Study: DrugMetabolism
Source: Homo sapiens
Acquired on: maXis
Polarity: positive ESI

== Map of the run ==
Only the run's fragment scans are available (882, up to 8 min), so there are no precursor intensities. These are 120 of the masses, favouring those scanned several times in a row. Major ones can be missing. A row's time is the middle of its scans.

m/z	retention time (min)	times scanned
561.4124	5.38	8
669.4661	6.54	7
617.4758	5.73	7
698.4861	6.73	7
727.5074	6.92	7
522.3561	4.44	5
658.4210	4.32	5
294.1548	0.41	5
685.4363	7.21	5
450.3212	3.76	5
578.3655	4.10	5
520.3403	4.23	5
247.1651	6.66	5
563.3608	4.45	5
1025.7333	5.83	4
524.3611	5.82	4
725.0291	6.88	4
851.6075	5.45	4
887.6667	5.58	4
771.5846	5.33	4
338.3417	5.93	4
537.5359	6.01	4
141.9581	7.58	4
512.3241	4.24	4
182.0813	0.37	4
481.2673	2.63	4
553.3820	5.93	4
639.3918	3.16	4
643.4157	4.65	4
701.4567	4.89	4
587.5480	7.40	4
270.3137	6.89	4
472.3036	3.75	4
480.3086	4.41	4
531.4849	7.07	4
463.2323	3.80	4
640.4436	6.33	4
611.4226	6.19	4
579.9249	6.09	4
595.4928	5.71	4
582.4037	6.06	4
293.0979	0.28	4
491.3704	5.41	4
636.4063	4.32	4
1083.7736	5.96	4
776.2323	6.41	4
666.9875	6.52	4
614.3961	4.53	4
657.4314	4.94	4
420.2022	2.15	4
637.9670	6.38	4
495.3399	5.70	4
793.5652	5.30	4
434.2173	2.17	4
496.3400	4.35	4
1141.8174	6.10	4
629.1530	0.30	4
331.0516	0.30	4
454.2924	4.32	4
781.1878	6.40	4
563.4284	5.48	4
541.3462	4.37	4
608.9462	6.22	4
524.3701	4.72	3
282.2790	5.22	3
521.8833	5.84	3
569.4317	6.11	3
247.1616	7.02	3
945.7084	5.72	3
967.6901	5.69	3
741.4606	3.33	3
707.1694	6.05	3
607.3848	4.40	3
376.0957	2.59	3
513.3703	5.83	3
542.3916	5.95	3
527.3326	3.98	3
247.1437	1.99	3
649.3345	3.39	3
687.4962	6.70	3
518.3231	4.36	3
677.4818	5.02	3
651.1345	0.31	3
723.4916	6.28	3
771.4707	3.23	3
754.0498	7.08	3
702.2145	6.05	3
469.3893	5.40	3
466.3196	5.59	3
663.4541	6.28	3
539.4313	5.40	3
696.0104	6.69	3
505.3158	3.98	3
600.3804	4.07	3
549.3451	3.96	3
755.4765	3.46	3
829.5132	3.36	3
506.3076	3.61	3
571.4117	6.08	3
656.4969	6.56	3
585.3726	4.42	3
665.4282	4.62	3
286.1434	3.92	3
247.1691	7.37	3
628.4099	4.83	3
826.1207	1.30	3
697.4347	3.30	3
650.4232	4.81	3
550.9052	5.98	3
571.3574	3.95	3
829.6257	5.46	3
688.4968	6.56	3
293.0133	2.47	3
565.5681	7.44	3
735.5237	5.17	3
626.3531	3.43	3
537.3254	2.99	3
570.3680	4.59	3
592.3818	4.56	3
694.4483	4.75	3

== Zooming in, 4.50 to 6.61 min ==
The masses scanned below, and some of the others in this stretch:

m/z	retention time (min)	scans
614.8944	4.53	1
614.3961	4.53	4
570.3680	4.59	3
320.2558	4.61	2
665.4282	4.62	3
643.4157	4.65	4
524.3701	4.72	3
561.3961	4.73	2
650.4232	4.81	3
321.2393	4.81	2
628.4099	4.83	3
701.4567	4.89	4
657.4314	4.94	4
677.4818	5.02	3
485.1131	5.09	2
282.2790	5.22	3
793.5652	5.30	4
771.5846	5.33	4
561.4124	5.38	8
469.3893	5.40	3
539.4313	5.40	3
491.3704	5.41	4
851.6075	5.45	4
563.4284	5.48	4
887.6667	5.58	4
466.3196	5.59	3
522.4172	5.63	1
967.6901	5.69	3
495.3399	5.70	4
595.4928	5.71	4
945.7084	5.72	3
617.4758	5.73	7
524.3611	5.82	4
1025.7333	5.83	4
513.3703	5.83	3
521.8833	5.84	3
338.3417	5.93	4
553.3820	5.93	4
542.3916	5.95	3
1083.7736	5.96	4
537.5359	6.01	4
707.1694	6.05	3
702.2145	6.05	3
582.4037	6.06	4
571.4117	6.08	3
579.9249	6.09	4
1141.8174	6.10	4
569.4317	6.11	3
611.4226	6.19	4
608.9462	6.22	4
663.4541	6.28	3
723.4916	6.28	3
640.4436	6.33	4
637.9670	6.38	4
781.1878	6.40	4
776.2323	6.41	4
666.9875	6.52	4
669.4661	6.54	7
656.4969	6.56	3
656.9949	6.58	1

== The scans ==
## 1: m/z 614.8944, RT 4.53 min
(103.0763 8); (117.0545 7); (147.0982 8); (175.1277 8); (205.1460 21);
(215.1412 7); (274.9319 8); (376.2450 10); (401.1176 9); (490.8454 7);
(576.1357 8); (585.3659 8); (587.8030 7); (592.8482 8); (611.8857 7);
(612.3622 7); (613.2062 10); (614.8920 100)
Unassigned.

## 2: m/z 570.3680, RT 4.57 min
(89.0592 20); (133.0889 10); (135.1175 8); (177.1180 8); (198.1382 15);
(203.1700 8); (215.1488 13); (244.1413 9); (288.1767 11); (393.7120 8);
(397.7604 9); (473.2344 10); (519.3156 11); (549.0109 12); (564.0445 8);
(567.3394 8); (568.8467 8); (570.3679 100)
By mass alone: 135.1175 C10H15+, 89.0592 C4H9O2+. Possible markers: 89.0592 (polyethylene glycol unit).

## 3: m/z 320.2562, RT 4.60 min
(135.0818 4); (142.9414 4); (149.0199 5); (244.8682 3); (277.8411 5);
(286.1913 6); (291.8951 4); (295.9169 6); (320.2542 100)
Ion formula probably C20H34NO2+. This scan alone may not settle the call.

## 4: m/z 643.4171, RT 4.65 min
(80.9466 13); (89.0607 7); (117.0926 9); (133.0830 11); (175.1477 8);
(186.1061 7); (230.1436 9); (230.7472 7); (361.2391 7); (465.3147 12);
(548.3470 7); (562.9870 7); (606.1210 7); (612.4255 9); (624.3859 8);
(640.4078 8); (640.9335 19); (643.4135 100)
By mass alone: 89.0607 C4H9O2+. Possible markers: 89.0607 (polyethylene glycol unit).

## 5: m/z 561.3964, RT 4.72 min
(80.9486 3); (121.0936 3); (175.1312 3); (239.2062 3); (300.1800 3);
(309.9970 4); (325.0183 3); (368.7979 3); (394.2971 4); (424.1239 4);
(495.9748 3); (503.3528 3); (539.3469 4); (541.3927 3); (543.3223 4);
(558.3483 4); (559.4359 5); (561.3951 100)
Ion formula probably C28H58NaO9+. This scan alone may not settle the call.

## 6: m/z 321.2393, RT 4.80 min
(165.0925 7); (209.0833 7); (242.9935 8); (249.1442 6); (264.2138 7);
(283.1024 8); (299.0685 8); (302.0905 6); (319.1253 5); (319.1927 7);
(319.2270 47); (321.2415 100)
Ion formula probably C20H33O3+. This scan alone may not settle the call.

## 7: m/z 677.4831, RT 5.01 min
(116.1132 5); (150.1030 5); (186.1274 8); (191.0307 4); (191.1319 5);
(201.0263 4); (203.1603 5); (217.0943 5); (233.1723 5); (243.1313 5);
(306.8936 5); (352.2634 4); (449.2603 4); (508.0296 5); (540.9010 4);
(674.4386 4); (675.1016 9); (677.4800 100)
Ion formula C34H70NaO11+; adduct and structure open. This ion alone may not settle the call.

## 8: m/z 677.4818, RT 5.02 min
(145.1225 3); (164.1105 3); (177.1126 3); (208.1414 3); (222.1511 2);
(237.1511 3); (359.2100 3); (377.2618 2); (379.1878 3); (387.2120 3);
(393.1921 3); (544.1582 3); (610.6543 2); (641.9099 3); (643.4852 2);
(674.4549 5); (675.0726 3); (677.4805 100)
Ion formula probably C34H70NaO11+. This ion alone may not settle the call.

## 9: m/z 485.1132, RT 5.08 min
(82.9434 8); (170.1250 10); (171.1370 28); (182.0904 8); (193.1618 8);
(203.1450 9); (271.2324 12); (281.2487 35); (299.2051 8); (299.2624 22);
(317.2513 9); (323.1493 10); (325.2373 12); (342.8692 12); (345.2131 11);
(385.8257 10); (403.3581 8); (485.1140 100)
Ion formula probably C23H21F3N2NaO3S+. This ion alone may not settle the call.

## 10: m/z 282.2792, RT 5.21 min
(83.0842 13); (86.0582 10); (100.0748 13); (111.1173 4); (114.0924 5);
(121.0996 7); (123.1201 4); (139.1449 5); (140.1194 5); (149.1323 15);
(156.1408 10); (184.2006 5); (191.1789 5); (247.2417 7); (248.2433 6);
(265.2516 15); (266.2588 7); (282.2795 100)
Probably FA 18:1 amide, C18H35NO, as [M+H]+.
Assigned peaks: 282.2795 precursor | 265.2516 C18H33O+ | 247.2417 C18H31+ | 149.1323 C11H17+ | 121.0996 C9H13+ | 114.0924 C6H12NO+ | 111.1173 C8H15+ | 100.0748 C5H10NO+ | 86.0582 C4H8NO+ | 83.0842 C6H11+

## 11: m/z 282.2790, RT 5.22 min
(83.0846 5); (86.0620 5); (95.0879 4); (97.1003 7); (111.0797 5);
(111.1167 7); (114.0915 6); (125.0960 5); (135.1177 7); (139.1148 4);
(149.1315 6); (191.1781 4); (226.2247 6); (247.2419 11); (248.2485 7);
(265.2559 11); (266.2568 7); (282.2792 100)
Ion formula C18H36NO+; adduct and structure open.
Assigned peaks: 282.2792 precursor | 247.2419 C18H31+ | 149.1315 C11H17+ | 135.1177 C10H15+ | 125.0960 C8H13O+ | 114.0915 C6H12NO+ | 111.1167 C8H15+ | 111.0797 C7H11O+ | 97.1003 C7H13+ | 83.0846 C6H11+

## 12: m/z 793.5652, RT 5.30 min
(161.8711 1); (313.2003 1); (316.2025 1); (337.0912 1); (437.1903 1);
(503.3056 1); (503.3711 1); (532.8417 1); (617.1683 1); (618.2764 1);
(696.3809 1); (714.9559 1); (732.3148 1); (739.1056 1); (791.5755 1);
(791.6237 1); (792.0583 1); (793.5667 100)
Ion formula C40H82NaO13+; adduct and structure open. This ion alone may not settle the call.

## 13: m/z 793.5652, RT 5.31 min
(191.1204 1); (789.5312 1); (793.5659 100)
Ion formula probably C44H83NaO8P+. This ion alone may not settle the call.

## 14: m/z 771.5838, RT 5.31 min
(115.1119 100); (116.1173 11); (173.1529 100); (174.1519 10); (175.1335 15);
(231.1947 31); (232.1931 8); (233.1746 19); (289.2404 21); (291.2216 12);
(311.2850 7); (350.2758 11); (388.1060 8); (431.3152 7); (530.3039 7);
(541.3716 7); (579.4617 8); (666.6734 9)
C40H83O13+; most likely C40H82O13 as [M+H]+. No structure assigned. Class: Organooxygen compounds. This scan alone may not settle the call.
Assigned peaks: 233.1746 C12H25O4+ | 231.1947 C13H27O3+ | 175.1335 C9H19O3+ | 173.1529 C10H21O2+ | 115.1119 C7H15O+
Chance of each structure for C40H82O13 [M+H]+: CCCCOCC(C)OCC(C)OCC(C)OCC(C)OCC(C)OCC(C)OCC(C)OCC(C)OCC(C)OCC(C)OCC(C)OCC(C)O, p=31% | CCCCOC(C)COC(C)COC(C)COC(C)COC(C)COC(C)COC(C)COC(C)COC(C)COC(C)COC(C)COC(C)CO, p=28% | CCCCOCCCOCCCOCCCOCCCOCCCOCCCOCCCOCCCOCCCOCCCOCCCOCCCO, p=4% | not listed, p=37%

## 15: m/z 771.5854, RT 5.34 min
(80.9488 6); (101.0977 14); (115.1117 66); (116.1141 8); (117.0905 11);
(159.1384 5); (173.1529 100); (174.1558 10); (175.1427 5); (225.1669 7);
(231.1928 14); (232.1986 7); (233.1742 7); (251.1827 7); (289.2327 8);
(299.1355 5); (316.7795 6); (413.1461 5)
C40H83O13+; most likely C40H82O13 as [M+H]+. No structure assigned. Class: Organooxygen compounds.
Assigned peaks: 299.1355 C11H23O9+ | 251.1827 C12H27O5+ | 233.1742 C12H25O4+ | 231.1928 C13H27O3+ | 173.1529 C10H21O2+ | 159.1384 C9H19O2+ | 117.0905 C6H13O2+ | 115.1117 C7H15O+
Chance of each structure for C40H82O13 [M+H]+: CCCCOCC(C)OCC(C)OCC(C)OCC(C)OCC(C)OCC(C)OCC(C)OCC(C)OCC(C)OCC(C)OCC(C)OCC(C)O, p=34% | CCCCOC(C)COC(C)COC(C)COC(C)COC(C)COC(C)COC(C)COC(C)COC(C)COC(C)COC(C)COC(C)CO, p=31% | CCCCOCCCOCCCOCCCOCCCOCCCOCCCOCCCOCCCOCCCOCCCOCCCOCCCO, p=5% | not listed, p=30%

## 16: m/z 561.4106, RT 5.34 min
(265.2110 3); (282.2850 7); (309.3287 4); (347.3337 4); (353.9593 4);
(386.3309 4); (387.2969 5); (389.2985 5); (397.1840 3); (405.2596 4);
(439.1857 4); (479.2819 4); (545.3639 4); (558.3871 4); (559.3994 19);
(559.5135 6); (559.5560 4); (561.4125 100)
Ion formula probably C34H57O6+. This scan alone may not settle the call.

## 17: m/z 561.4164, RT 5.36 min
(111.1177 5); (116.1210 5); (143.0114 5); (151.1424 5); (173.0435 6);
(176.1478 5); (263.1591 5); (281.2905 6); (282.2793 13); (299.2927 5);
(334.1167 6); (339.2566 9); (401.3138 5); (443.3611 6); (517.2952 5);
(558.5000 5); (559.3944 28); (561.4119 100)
Ion formula probably C34H57O6+. This scan alone may not settle the call.

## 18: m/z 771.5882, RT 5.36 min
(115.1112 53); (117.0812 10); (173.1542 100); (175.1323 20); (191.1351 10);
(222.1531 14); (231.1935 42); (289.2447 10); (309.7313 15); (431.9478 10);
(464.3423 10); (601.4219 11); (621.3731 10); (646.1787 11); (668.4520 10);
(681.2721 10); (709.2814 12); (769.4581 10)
C40H83O13+; most likely C40H82O13 as [M+H]+. No structure assigned. Class: Organooxygen compounds. This scan alone may not settle the call.
Assigned peaks: 231.1935 C13H27O3+ | 175.1323 C9H19O3+ | 173.1542 C10H21O2+ | 115.1112 C7H15O+
Chance of each structure for C40H82O13 [M+H]+: CCCCOCC(C)OCC(C)OCC(C)OCC(C)OCC(C)OCC(C)OCC(C)OCC(C)OCC(C)OCC(C)OCC(C)OCC(C)O, p=28% | CCCCOC(C)COC(C)COC(C)COC(C)COC(C)COC(C)COC(C)COC(C)COC(C)COC(C)COC(C)COC(C)CO, p=25% | CCCCOCCCOCCCOCCCOCCCOCCCOCCCOCCCOCCCOCCCOCCCOCCCOCCCO, p=4% | not listed, p=43%

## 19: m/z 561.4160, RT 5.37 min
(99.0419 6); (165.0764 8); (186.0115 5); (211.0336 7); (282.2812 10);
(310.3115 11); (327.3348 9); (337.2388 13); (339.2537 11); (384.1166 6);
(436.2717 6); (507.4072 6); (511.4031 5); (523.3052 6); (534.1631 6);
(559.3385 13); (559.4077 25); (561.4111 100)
Ion formula probably C32H58NaO6+. This scan alone may not settle the call.

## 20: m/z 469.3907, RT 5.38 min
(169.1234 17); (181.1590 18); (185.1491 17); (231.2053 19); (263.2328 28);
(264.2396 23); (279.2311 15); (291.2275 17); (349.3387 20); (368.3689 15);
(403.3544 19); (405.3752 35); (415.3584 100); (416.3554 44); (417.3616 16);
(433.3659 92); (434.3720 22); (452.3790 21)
Ion formula probably C28H53O5+. This scan alone may not settle the call.
Assigned peaks: 433.3659 C28H49O3+ | 415.3584 C28H47O2+ | 405.3752 C27H49O2+ | 403.3544 C27H47O2+ | 279.2311 C18H31O2+ | 181.1590 C12H21O+ | 169.1234 C10H17O2+

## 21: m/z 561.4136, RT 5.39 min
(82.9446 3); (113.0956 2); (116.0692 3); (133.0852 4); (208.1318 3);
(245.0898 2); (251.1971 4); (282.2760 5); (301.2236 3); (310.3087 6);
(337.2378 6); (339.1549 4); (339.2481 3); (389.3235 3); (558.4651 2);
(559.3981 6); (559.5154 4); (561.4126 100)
Ion formula probably C32H58NaO6+. This scan alone may not settle the call.

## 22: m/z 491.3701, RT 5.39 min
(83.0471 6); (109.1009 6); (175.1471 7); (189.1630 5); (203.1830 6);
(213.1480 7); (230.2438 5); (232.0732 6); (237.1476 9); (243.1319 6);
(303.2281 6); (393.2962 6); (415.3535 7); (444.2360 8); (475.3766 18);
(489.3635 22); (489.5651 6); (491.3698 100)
Ion formula probably C30H51O5+. This scan alone may not settle the call.

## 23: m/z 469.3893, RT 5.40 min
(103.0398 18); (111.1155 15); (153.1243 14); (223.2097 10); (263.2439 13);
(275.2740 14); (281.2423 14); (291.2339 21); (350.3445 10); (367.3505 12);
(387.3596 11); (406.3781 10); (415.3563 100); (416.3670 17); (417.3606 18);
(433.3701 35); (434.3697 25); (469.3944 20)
Ion formula probably C28H53O5+.
Assigned peaks: 433.3701 C28H49O3+ | 415.3563 C28H47O2+ | 387.3596 C27H47O+ | 275.2740 C20H35+ | 111.1155 C8H15+ | 103.0398 C4H7O3+

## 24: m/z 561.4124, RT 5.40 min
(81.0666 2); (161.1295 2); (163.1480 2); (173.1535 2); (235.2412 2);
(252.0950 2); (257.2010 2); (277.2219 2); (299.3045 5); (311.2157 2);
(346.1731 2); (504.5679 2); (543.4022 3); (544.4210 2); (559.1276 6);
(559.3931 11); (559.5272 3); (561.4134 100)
Ion formula probably C32H58NaO6+. This scan alone may not settle the call.

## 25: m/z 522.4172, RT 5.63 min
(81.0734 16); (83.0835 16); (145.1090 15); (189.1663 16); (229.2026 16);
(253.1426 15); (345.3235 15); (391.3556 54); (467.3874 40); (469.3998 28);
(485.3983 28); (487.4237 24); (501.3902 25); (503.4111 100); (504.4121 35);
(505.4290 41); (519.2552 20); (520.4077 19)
No confident match or formula.

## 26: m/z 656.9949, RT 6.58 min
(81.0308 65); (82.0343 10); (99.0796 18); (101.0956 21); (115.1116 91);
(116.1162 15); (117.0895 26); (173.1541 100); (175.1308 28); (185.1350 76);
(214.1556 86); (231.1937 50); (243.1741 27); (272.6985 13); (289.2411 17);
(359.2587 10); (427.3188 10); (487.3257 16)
No annotation.

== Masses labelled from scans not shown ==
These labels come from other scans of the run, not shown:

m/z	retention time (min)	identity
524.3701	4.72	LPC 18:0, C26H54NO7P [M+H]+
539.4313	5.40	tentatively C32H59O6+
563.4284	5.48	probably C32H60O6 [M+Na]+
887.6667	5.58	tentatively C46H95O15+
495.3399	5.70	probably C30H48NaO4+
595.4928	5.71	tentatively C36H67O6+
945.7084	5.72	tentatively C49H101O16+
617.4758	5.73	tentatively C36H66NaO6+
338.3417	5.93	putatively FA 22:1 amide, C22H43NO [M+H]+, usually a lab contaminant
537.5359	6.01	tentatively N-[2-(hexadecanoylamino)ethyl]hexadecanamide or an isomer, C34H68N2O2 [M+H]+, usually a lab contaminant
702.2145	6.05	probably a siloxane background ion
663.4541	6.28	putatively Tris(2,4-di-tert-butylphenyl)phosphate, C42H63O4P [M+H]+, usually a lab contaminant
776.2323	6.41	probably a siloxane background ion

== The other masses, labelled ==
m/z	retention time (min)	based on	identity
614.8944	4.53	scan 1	unassigned
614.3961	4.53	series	probably a PEG-type polymer or detergent, in a series 44.026 Da apart in neutral mass
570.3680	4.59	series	probably a PEG-type polymer or detergent, in a series 44.026 Da apart in neutral mass
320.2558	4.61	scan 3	tentatively C20H34NO2+
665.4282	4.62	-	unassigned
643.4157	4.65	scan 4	unassigned
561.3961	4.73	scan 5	tentatively C28H58NaO9+
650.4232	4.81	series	probably a PEG-type polymer or detergent, in a series 44.026 Da apart in neutral mass
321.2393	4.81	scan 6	tentatively C20H33O3+
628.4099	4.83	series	probably a PEG-type polymer or detergent, in a series 44.026 Da apart in neutral mass
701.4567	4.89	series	probably a PEG-type polymer or detergent, in a series 44.026 Da apart in neutral mass
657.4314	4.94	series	probably a PEG-type polymer or detergent, in a series 44.026 Da apart in neutral mass
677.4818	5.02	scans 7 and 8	probably C34H70NaO11+
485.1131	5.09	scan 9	tentatively C23H21F3N2NaO3S+
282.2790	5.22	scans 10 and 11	likely FA 18:1 amide, C18H35NO [M+H]+, usually a lab contaminant
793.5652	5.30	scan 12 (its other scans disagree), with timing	probably [M+Na]+ of the molecule that gives 771.5846 (C40H82O13)
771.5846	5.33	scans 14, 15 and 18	probably C40H82O13 [M+H]+
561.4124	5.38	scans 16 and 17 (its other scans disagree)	tentatively C34H57O6+
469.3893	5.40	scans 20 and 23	tentatively C28H53O5+
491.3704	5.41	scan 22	tentatively C30H51O5+
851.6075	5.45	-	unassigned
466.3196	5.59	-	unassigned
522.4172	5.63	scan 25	unassigned
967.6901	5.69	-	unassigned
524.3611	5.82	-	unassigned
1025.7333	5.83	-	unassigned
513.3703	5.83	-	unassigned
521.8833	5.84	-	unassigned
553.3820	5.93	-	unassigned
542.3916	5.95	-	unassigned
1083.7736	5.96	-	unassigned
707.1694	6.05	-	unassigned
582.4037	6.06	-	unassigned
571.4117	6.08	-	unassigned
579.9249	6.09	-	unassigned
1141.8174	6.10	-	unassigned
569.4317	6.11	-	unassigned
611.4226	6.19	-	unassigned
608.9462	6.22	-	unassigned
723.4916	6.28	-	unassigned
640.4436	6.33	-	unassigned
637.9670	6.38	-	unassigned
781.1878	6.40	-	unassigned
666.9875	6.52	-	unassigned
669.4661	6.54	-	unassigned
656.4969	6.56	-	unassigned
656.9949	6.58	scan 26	unassigned

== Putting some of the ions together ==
- At 5.33 min, 2 masses probably come from one molecule, C40H82O13: 771.5846 [M+H]+ and 793.5652 [M+Na]+.